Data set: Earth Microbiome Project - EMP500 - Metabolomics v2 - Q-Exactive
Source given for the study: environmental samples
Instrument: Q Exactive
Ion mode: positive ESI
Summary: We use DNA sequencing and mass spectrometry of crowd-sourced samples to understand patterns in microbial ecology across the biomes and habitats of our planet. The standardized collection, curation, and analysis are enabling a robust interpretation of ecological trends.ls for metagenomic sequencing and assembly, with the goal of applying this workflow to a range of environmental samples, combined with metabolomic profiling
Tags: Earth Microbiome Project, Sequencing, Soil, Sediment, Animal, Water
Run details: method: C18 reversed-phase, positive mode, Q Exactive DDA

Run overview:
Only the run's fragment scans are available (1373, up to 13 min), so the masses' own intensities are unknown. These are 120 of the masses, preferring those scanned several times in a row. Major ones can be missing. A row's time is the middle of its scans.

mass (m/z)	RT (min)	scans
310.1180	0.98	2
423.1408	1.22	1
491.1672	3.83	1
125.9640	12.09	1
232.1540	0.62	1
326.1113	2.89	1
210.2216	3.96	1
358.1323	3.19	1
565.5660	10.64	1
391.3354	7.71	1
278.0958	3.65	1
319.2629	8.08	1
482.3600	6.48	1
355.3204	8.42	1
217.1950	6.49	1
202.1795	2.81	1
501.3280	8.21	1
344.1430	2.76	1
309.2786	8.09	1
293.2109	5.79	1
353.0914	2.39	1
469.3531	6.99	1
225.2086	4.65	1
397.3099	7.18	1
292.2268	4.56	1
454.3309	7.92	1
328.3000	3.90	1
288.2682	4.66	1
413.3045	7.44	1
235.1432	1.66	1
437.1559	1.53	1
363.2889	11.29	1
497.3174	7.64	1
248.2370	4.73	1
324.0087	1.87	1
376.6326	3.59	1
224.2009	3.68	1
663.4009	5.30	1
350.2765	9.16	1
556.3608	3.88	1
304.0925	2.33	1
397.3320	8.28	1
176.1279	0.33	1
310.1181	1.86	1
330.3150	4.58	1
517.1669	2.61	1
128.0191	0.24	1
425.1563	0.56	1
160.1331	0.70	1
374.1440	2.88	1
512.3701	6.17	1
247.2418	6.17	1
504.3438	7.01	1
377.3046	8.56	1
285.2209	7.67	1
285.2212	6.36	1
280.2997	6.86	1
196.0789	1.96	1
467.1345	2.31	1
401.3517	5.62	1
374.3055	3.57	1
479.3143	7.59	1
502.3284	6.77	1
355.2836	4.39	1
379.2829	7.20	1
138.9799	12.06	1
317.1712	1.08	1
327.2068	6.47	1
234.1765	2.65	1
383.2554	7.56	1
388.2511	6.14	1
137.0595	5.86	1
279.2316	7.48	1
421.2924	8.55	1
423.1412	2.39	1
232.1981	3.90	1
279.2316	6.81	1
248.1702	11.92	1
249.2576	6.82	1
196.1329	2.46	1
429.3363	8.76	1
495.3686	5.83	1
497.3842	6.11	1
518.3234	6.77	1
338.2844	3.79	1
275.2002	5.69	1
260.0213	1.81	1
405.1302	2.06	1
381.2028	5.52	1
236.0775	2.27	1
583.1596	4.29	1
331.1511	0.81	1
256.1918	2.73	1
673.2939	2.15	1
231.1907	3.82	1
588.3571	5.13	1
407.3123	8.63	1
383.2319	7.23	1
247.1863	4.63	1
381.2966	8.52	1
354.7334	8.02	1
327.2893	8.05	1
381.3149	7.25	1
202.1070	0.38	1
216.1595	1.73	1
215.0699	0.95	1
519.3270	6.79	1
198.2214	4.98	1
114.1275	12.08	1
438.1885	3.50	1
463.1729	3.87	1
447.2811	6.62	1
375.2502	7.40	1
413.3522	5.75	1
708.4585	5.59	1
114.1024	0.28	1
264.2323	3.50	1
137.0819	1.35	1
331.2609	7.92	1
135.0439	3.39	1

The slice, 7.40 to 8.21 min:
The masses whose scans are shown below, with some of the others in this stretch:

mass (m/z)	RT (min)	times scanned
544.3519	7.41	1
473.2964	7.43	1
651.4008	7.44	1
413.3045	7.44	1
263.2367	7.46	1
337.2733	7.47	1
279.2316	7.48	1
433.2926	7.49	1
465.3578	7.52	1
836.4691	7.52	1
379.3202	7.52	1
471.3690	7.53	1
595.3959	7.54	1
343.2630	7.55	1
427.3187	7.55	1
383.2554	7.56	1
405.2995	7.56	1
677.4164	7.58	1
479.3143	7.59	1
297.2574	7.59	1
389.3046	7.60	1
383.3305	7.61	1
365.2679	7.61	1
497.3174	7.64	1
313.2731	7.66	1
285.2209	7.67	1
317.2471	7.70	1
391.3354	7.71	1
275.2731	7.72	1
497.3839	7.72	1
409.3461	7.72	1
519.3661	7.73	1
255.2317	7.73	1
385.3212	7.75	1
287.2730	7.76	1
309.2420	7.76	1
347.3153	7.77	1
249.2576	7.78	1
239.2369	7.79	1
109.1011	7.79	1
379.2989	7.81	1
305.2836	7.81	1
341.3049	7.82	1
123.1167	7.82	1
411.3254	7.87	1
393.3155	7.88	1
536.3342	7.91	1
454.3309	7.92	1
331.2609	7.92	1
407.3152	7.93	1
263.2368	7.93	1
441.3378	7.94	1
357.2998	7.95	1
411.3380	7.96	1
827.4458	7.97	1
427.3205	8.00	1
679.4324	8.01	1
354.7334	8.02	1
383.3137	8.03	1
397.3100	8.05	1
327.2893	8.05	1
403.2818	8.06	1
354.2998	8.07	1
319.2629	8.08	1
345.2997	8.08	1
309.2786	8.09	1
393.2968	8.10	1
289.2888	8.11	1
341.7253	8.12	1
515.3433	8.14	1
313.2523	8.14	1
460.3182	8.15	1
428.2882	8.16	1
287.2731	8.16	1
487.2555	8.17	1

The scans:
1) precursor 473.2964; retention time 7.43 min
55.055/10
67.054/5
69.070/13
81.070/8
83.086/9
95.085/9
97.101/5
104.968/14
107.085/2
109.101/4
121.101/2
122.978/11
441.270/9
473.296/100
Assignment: Mass differences fit CH4O to 441.270. Fragments with one fitting formula: 109.101 C8H13+, 107.085 C8H11+, 97.101 C7H13+, 95.085 C7H11+, 83.086 C6H11+, 81.070 C6H9+, 69.070 C5H9+, 67.054 C5H7+, 55.055 C4H7+.

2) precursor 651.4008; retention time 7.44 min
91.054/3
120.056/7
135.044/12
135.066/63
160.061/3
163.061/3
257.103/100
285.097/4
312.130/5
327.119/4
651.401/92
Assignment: Fragments with one fitting formula: 135.066 C6H7N4+, 120.056 C6H6N3+.

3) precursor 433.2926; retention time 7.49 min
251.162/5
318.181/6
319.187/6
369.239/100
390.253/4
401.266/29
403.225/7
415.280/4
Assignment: Ranked ion formulas (unconfirmed): C24H42NaO5+, score 0.27. Mass differences fit CH4O to 401.266.

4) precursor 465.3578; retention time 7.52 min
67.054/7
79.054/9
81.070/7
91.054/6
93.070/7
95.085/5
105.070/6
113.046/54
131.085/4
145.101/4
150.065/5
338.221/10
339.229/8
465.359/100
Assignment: Fragments with one fitting formula: 145.101 C11H13+, 131.085 C10H11+, 105.070 C8H9+, 95.085 C7H11+, 93.070 C7H9+, 91.054 C7H7+, 81.070 C6H9+, 79.054 C6H7+, 67.054 C5H7+.

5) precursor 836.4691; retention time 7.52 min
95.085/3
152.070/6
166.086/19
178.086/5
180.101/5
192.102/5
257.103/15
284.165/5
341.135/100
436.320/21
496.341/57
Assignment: Fragments with one fitting formula: 166.086 C9H12NO2+, 152.070 C8H10NO2+.

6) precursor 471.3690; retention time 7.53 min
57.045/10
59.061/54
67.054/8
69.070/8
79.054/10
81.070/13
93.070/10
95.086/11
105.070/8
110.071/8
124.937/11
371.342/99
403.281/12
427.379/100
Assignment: Tentative composition C28H47N4O2+. Confidence 0.53.
Peaks: m/z 57.045 C2H5N2+; m/z 59.061 C2H7N2+; m/z 67.054 C5H7+; m/z 69.070 C5H9+; m/z 79.054 C6H7+; m/z 81.070 C6H9+; m/z 93.070 C7H9+; m/z 95.086 C7H11+; m/z 105.070 C8H9+; m/z 110.071 C5H8N3+; m/z 371.342 C25H43N2+; m/z 427.379 C27H47N4+ (loss of CO2)

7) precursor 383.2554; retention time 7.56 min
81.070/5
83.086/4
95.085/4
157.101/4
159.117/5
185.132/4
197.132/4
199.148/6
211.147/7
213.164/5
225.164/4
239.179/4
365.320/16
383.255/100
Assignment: Tentative composition C23H36NaO3+. This ion alone may not settle the call. Confidence 0.82.
Peaks: m/z 81.070 C6H9+; m/z 83.086 C6H11+; m/z 95.085 C7H11+; m/z 157.101 C12H13+; m/z 159.117 C12H15+; m/z 185.132 C14H17+; m/z 197.132 C15H17+; m/z 199.148 C15H19+; m/z 211.147 C16H19+; m/z 213.164 C16H21+; m/z 225.164 C17H21+; m/z 239.179 C18H23+; m/z 383.255 C23H36NaO3+ (precursor)

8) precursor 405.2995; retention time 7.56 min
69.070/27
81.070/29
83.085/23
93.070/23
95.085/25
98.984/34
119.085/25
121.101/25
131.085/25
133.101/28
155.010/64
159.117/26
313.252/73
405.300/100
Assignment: C25H41O4+; most likely C25H40O4 as [M+H]+. No structure assigned. Confidence 0.90. Likely class: Glycerolipids.
Peaks: m/z 69.070 C5H9+; m/z 81.070 C6H9+; m/z 83.085 C6H11+; m/z 93.070 C7H9+; m/z 95.085 C7H11+; m/z 119.085 C9H11+; m/z 131.085 C10H11+; m/z 133.101 C10H13+; m/z 159.117 C12H15+; m/z 313.252 C22H33O+ (loss of C3H8O3); m/z 405.300 C25H41O4+ (precursor)

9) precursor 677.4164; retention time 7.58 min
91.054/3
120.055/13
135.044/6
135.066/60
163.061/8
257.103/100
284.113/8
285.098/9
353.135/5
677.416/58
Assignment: Fragments with one fitting formula: 135.066 C6H7N4+, 120.055 C6H6N3+.

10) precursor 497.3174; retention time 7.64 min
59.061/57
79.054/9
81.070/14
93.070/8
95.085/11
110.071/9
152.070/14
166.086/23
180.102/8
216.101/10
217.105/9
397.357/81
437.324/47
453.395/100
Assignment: Fragments with one fitting formula: 152.070 C8H10NO2+, 110.071 C5H8N3+, 95.085 C7H11+, 93.070 C7H9+, 81.070 C6H9+, 79.054 C6H7+, 59.061 C2H7N2+.

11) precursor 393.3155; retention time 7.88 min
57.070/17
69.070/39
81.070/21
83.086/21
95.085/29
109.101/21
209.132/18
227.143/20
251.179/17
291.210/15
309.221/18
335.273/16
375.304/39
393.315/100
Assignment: Ion formula C28H41O+; adduct and structure open. Confidence 0.97.
Peaks: m/z 57.070 C4H9+; m/z 69.070 C5H9+; m/z 81.070 C6H9+; m/z 83.086 C6H11+; m/z 95.085 C7H11+; m/z 109.101 C8H13+; m/z 209.132 C16H17+; m/z 227.143 C16H19O+; m/z 251.179 C19H23+; m/z 291.210 C22H27+; m/z 309.221 C22H29O+ (loss of C6H12); m/z 335.273 C25H35+ (loss of C3H6O); m/z 375.304 C28H39+ (loss of H2O); m/z 393.315 C28H41O+ (precursor)

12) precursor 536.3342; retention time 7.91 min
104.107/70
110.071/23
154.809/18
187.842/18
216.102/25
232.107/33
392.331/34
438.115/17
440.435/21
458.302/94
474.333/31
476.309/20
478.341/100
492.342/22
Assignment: Ion formula C31H47NNaO5+; adduct and structure open. This ion alone may not settle the call. Confidence 0.97.
Peaks: m/z 104.107 C5H14NO+; m/z 216.102 C13H14NO2+; m/z 232.107 C12H17NaO3+•; m/z 392.331 C28H42N+; m/z 458.302 C29H41NNaO2+ (loss of C2H6O3); m/z 474.333 C30H45NNaO2+ (loss of CH2O3); m/z 478.341 C30H47NaO3+•

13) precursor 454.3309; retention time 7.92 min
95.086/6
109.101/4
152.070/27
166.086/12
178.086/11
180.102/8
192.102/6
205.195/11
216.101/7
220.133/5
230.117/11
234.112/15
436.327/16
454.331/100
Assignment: Ion formula C29H44NO3+; adduct and structure open. Confidence 0.99.
Peaks: m/z 95.086 C7H11+; m/z 109.101 C8H13+; m/z 152.070 C8H10NO2+; m/z 166.086 C9H12NO2+; m/z 178.086 C10H12NO2+; m/z 180.102 C10H14NO2+; m/z 192.102 C11H14NO2+; m/z 205.195 C15H25+; m/z 216.101 C13H14NO2+; m/z 220.133 C13H18NO2+; m/z 230.117 C14H16NO2+; m/z 234.112 C13H16NO3+; m/z 454.331 C29H44NO3+ (precursor)

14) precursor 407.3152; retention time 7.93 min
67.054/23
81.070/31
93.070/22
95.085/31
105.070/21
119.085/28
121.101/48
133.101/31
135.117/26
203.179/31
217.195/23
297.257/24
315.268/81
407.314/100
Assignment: C25H43O4+; most likely C25H42O4 as [M+H]+. No structure assigned. Confidence 0.99.
Peaks: m/z 67.054 C5H7+; m/z 81.070 C6H9+; m/z 93.070 C7H9+; m/z 95.085 C7H11+; m/z 105.070 C8H9+; m/z 119.085 C9H11+; m/z 133.101 C10H13+; m/z 135.117 C10H15+; m/z 203.179 C15H23+; m/z 217.195 C16H25+; m/z 297.257 C22H33+; m/z 315.268 C22H35O+ (loss of C3H8O3); m/z 407.314 C25H43O4+ (precursor)

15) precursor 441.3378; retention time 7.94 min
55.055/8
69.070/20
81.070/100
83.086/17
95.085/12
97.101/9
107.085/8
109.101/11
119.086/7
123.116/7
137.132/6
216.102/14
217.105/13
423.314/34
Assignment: Ion formula C29H45O3+; adduct and structure open. Confidence 0.99.
Peaks: m/z 55.055 C4H7+; m/z 69.070 C5H9+; m/z 81.070 C6H9+; m/z 83.086 C6H11+; m/z 95.085 C7H11+; m/z 97.101 C7H13+; m/z 107.085 C8H11+; m/z 109.101 C8H13+; m/z 119.086 C9H11+; m/z 123.116 C9H15+; m/z 137.132 C10H17+

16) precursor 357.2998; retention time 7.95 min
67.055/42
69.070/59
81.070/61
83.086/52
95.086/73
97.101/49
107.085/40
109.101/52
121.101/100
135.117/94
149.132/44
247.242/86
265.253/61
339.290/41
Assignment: [M+H]+ of MG 18:1, C21H40O4. Confidence 0.97.
Peaks: m/z 67.055 C5H7+; m/z 69.070 C5H9+; m/z 81.070 C6H9+; m/z 83.086 C6H11+; m/z 95.086 C7H11+; m/z 97.101 C7H13+; m/z 107.085 C8H11+; m/z 109.101 C8H13+; m/z 135.117 C10H15+; m/z 149.132 C11H17+; m/z 247.242 C18H31+; m/z 265.253 C18H33O+ (loss of C3H8O3); m/z 339.290 C21H39O3+ (loss of H2O)

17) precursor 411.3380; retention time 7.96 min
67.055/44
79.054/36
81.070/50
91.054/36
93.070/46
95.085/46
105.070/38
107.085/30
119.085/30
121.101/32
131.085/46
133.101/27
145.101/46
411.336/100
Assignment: Fragments with one fitting formula: 145.101 C11H13+, 133.101 C10H13+, 131.085 C10H11+, 119.085 C9H11+, 107.085 C8H11+, 105.070 C8H9+, 95.085 C7H11+, 93.070 C7H9+, 91.054 C7H7+, 81.070 C6H9+, 79.054 C6H7+, 67.055 C5H7+.

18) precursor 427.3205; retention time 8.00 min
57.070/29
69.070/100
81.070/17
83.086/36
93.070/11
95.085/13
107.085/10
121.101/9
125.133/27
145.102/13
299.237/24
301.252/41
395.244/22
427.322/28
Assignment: Ion formula C28H43O3+; adduct and structure open. Confidence 1.00. Likely class: Steroids and steroid derivatives.
Peaks: m/z 57.070 C4H9+; m/z 69.070 C5H9+; m/z 81.070 C6H9+; m/z 83.086 C6H11+; m/z 93.070 C7H9+; m/z 95.085 C7H11+; m/z 107.085 C8H11+; m/z 125.133 C9H17+; m/z 145.102 C11H13+; m/z 299.237 C21H31O+; m/z 301.252 C21H33O+; m/z 427.322 C28H43O3+ (precursor)

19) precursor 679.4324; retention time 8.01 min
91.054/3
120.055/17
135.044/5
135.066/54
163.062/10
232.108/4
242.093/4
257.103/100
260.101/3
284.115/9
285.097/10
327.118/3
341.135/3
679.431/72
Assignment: Fragments with one fitting formula: 135.066 C6H7N4+, 120.055 C6H6N3+.

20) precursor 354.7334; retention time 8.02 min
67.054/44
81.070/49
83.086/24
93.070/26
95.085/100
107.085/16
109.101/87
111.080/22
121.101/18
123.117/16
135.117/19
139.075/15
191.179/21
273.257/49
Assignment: Fragments with one fitting formula: 139.075 C8H11O2+, 135.117 C10H15+, 123.117 C9H15+, 111.080 C7H11O+, 109.101 C8H13+, 107.085 C8H11+, 95.085 C7H11+, 93.070 C7H9+, 83.086 C6H11+, 81.070 C6H9+, 67.054 C5H7+.

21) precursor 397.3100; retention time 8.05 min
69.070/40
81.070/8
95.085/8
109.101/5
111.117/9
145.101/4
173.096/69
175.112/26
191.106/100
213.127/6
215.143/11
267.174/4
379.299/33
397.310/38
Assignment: Ion formula C27H41O2+; adduct and structure open. Confidence 1.00. Likely class: Steroids and steroid derivatives.
Peaks: m/z 69.070 C5H9+; m/z 81.070 C6H9+; m/z 95.085 C7H11+; m/z 109.101 C8H13+; m/z 111.117 C8H15+; m/z 173.096 C12H13O+; m/z 175.112 C12H15O+; m/z 191.106 C12H15O2+; m/z 213.127 C15H17O+; m/z 215.143 C15H19O+; m/z 379.299 C27H39O+ (loss of H2O); m/z 397.310 C27H41O2+ (precursor)
Candidates for C27H40O2 [M+H]+, with the chance of each: 3-Hcto, CC(C)CC=CC(C)C1CCC2C3=C(CCC21C)C1(C)CCC(O)CC1=CC3=O, p=30%; not listed, p=70%

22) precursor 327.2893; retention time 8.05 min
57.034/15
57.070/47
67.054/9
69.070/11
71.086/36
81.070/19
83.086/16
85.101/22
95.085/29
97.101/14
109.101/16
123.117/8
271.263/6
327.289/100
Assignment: Ion formula C20H39O3+; adduct and structure open. Confidence 1.00. Likely class: Glycerolipids.
Peaks: m/z 57.034 C3H5O+; m/z 57.070 C4H9+; m/z 67.054 C5H7+; m/z 69.070 C5H9+; m/z 71.086 C5H11+; m/z 81.070 C6H9+; m/z 83.086 C6H11+; m/z 85.101 C6H13+; m/z 95.085 C7H11+; m/z 97.101 C7H13+; m/z 109.101 C8H13+; m/z 123.117 C9H15+; m/z 271.263 C17H35O2+ (loss of C3H4O); m/z 327.289 C20H39O3+ (precursor)

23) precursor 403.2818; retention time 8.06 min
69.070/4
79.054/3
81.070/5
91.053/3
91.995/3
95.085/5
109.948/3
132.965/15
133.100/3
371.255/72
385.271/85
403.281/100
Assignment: Tentative composition C23H40NaO4+. Confidence 0.70.
Peaks: m/z 69.070 C5H9+; m/z 79.054 C6H7+; m/z 81.070 C6H9+; m/z 95.085 C7H11+; m/z 371.255 C22H36NaO3+ (loss of CH4O); m/z 385.271 C23H38NaO3+ (loss of H2O); m/z 403.281 C23H40NaO4+ (precursor)

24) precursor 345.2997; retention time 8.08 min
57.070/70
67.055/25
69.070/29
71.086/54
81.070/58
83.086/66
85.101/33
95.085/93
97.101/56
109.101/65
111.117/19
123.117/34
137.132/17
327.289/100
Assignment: Probably MG 17:0, C20H40O4, as [M+H]+. Confidence 0.77.
Peaks: m/z 57.070 C4H9+; m/z 67.055 C5H7+; m/z 69.070 C5H9+; m/z 71.086 C5H11+; m/z 81.070 C6H9+; m/z 83.086 C6H11+; m/z 85.101 C6H13+; m/z 95.085 C7H11+; m/z 97.101 C7H13+; m/z 109.101 C8H13+; m/z 111.117 C8H15+; m/z 123.117 C9H15+; m/z 137.132 C10H17+; m/z 327.289 C20H39O3+ (loss of H2O)

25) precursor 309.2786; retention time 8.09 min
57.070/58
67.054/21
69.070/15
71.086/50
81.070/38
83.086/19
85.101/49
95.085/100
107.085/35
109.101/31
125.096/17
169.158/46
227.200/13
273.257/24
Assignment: Ion formula C20H37O2+; adduct and structure open. Confidence 1.00. Likely class: Fatty Acyls.
Peaks: m/z 57.070 C4H9+; m/z 67.054 C5H7+; m/z 69.070 C5H9+; m/z 71.086 C5H11+; m/z 81.070 C6H9+; m/z 83.086 C6H11+; m/z 85.101 C6H13+; m/z 95.085 C7H11+; m/z 107.085 C8H11+; m/z 109.101 C8H13+; m/z 125.096 C8H13O+; m/z 169.158 C11H21O+; m/z 227.200 C14H27O2+ (loss of C6H10); m/z 273.257 C20H33+ (loss of 2 H2O)

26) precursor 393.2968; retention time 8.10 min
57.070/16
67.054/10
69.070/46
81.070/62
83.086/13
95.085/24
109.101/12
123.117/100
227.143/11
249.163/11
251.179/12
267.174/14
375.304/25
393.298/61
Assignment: C22H42NaO4+; most likely C22H42O4 as [M+Na]+. No structure assigned. Confidence 0.88. Likely class: Fatty Acyls. A better scan would help confirm this.
Peaks: m/z 57.070 C4H9+; m/z 67.054 C5H7+; m/z 69.070 C5H9+; m/z 81.070 C6H9+; m/z 83.086 C6H11+; m/z 95.085 C7H11+; m/z 109.101 C8H13+; m/z 123.117 C9H15+; m/z 393.298 C22H42NaO4+ (precursor)
Candidates for C22H42O4 [M+Na]+, with the chance of each: Dioctyl adipate, CCCCCCCCOC(=O)CCCCC(=O)OCCCCCCCC, p=18%; Di(2-ethylhexyl) adipate, CCCCC(CC)COC(=O)CCCCC(=O)OCC(CC)CCCC, p=5%; bis(6-methylheptyl) hexanedioate, CC(C)CCCCCOC(=O)CCCCC(=O)OCCCCCC(C)C, p=3%; not listed, p=74%

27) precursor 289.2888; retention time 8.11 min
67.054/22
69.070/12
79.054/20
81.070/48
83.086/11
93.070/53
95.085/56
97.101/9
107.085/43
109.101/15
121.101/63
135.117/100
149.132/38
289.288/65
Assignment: Ion formula C21H37+; adduct and structure open. Confidence 1.00.
Peaks: m/z 67.054 C5H7+; m/z 69.070 C5H9+; m/z 79.054 C6H7+; m/z 81.070 C6H9+; m/z 83.086 C6H11+; m/z 93.070 C7H9+; m/z 95.085 C7H11+; m/z 97.101 C7H13+; m/z 107.085 C8H11+; m/z 109.101 C8H13+; m/z 135.117 C10H15+; m/z 149.132 C11H17+; m/z 289.288 C21H37+ (precursor)
Candidates for C21H38O [M+H-H2O]+, with the chance of each: 2-ethyl-3-[(2Z,5Z)-heptadeca-2,5-dienyl]oxirane, CCCCCCCCCCCC=CCC=CCC1OC1CC, p=7%; CCC=CCC=CCC=CC(O)CCCCCCCCCC (in silico), p=6%; 14-methylicos-3-en-1-yn-5-ol, C#CC=CC(O)CCCCCCCCC(C)CCCCCC, p=4%; 19-methylicos-3-en-1-yn-5-ol, C#CC=CC(O)CCCCCCCCCCCCCC(C)C, p=3%; not listed, p=80%

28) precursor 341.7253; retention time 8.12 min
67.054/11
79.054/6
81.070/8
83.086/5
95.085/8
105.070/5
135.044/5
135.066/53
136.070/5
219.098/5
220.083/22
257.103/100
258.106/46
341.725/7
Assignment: Fragments with one fitting formula: 135.066 C6H7N4+, 95.085 C7H11+, 81.070 C6H9+, 79.054 C6H7+, 67.054 C5H7+.

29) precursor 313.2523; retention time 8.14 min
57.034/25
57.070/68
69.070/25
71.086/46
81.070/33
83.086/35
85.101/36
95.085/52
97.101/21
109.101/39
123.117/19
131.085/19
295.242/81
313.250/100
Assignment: Mass differences fit H2O to 295.242. Fragments with one fitting formula: 131.085 C10H11+, 123.117 C9H15+, 109.101 C8H13+, 97.101 C7H13+, 95.085 C7H11+, 85.101 C6H13+, 83.086 C6H11+, 81.070 C6H9+, 71.086 C5H11+, 69.070 C5H9+, 57.034 C3H5O+.

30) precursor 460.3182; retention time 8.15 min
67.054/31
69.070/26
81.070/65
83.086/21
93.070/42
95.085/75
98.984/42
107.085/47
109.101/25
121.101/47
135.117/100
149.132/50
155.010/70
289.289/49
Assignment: Ion formula C29H43NNaO2+; adduct and structure open. This ion alone may not settle the call. Confidence 0.95.
Peaks: m/z 67.054 C5H7+; m/z 69.070 C5H9+; m/z 81.070 C6H9+; m/z 83.086 C6H11+; m/z 93.070 C7H9+; m/z 95.085 C7H11+; m/z 107.085 C8H11+; m/z 109.101 C8H13+; m/z 135.117 C10H15+; m/z 149.132 C11H17+; m/z 289.289 C21H37+

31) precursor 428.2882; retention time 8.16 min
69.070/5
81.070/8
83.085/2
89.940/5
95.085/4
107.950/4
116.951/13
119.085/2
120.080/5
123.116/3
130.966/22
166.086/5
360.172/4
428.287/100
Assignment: Fragments with one fitting formula: 120.080 C8H10N+, 95.085 C7H11+, 83.085 C6H11+, 81.070 C6H9+, 69.070 C5H9+.

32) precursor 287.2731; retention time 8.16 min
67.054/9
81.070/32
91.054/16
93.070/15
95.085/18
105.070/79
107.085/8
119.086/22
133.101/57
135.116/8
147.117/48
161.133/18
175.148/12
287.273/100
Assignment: Ion formula C21H35+; adduct and structure open. Confidence 0.99.
Peaks: m/z 67.054 C5H7+; m/z 81.070 C6H9+; m/z 91.054 C7H7+; m/z 93.070 C7H9+; m/z 95.085 C7H11+; m/z 105.070 C8H9+; m/z 107.085 C8H11+; m/z 119.086 C9H11+; m/z 133.101 C10H13+; m/z 135.116 C10H15+; m/z 147.117 C11H15+; m/z 161.133 C12H17+; m/z 175.148 C13H19+; m/z 287.273 C21H35+ (precursor)

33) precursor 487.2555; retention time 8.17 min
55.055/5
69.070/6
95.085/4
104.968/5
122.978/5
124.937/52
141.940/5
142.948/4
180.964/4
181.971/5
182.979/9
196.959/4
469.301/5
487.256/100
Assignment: Fragments with one fitting formula: 95.085 C7H11+, 69.070 C5H9+.

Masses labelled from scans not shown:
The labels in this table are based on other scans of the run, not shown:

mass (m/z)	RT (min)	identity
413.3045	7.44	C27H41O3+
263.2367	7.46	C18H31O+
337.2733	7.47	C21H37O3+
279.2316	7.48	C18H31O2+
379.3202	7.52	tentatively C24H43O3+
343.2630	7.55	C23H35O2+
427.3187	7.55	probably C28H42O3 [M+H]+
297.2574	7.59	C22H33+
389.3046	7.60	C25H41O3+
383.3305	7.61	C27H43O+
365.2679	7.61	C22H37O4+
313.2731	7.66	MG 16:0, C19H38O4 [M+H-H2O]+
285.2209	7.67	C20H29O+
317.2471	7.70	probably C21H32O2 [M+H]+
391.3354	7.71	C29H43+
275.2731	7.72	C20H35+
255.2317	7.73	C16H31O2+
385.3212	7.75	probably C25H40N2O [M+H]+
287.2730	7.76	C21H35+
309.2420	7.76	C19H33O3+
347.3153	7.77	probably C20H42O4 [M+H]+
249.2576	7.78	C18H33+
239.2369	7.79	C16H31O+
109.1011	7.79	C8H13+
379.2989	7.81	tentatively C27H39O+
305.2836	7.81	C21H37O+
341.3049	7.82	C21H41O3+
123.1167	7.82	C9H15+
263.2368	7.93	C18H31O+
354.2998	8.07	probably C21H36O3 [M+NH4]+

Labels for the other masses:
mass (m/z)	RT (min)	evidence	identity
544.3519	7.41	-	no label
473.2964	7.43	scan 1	no label
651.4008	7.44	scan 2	no label
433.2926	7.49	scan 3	no label
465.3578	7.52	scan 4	no label
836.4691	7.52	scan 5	no label
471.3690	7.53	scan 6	tentatively C28H47N4O2+
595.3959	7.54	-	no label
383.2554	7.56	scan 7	tentatively C23H36NaO3+
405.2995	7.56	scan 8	probably C25H40O4 [M+H]+
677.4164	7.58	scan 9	no label
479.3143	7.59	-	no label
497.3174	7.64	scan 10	no label
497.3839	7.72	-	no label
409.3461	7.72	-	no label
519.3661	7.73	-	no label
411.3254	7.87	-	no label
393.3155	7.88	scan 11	C28H41O+
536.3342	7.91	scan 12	probably C31H47NNaO5+
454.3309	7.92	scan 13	C29H44NO3+
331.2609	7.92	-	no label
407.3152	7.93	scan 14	probably C25H42O4 [M+H]+
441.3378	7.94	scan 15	C29H45O3+
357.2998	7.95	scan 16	MG 18:1, C21H40O4 [M+H]+
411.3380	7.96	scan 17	no label
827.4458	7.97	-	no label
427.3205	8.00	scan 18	C28H43O3+
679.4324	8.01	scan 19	no label
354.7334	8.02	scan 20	no label
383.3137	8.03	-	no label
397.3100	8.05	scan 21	C27H41O2+
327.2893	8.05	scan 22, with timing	probably [M+H-H2O]+ of the molecule that gives 345.2997 (likely MG 17:0)
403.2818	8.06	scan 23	tentatively C23H40NaO4+
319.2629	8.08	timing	probably [M+H-H2O]+ of the molecule that gives 354.2998 (C21H36O3)
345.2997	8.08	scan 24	likely MG 17:0, C20H40O4 [M+H]+
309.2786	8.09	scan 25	C20H37O2+
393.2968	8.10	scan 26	probably C22H42O4 [M+Na]+
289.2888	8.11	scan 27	C21H37+
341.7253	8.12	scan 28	no label
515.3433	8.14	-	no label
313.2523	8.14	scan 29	no label
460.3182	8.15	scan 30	probably C29H43NNaO2+
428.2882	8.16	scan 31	no label
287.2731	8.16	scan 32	C21H35+
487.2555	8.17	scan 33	no label

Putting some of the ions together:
- At 8.07 min, 2 masses probably come from one molecule, C21H36O3: 354.2998 [M+NH4]+ and 319.2629 [M+H-H2O]+.
- At 8.08 min, 2 masses probably come from one molecule, likely MG 17:0 (C20H40O4): 345.2997 [M+H]+ and 327.2893 [M+H-H2O]+.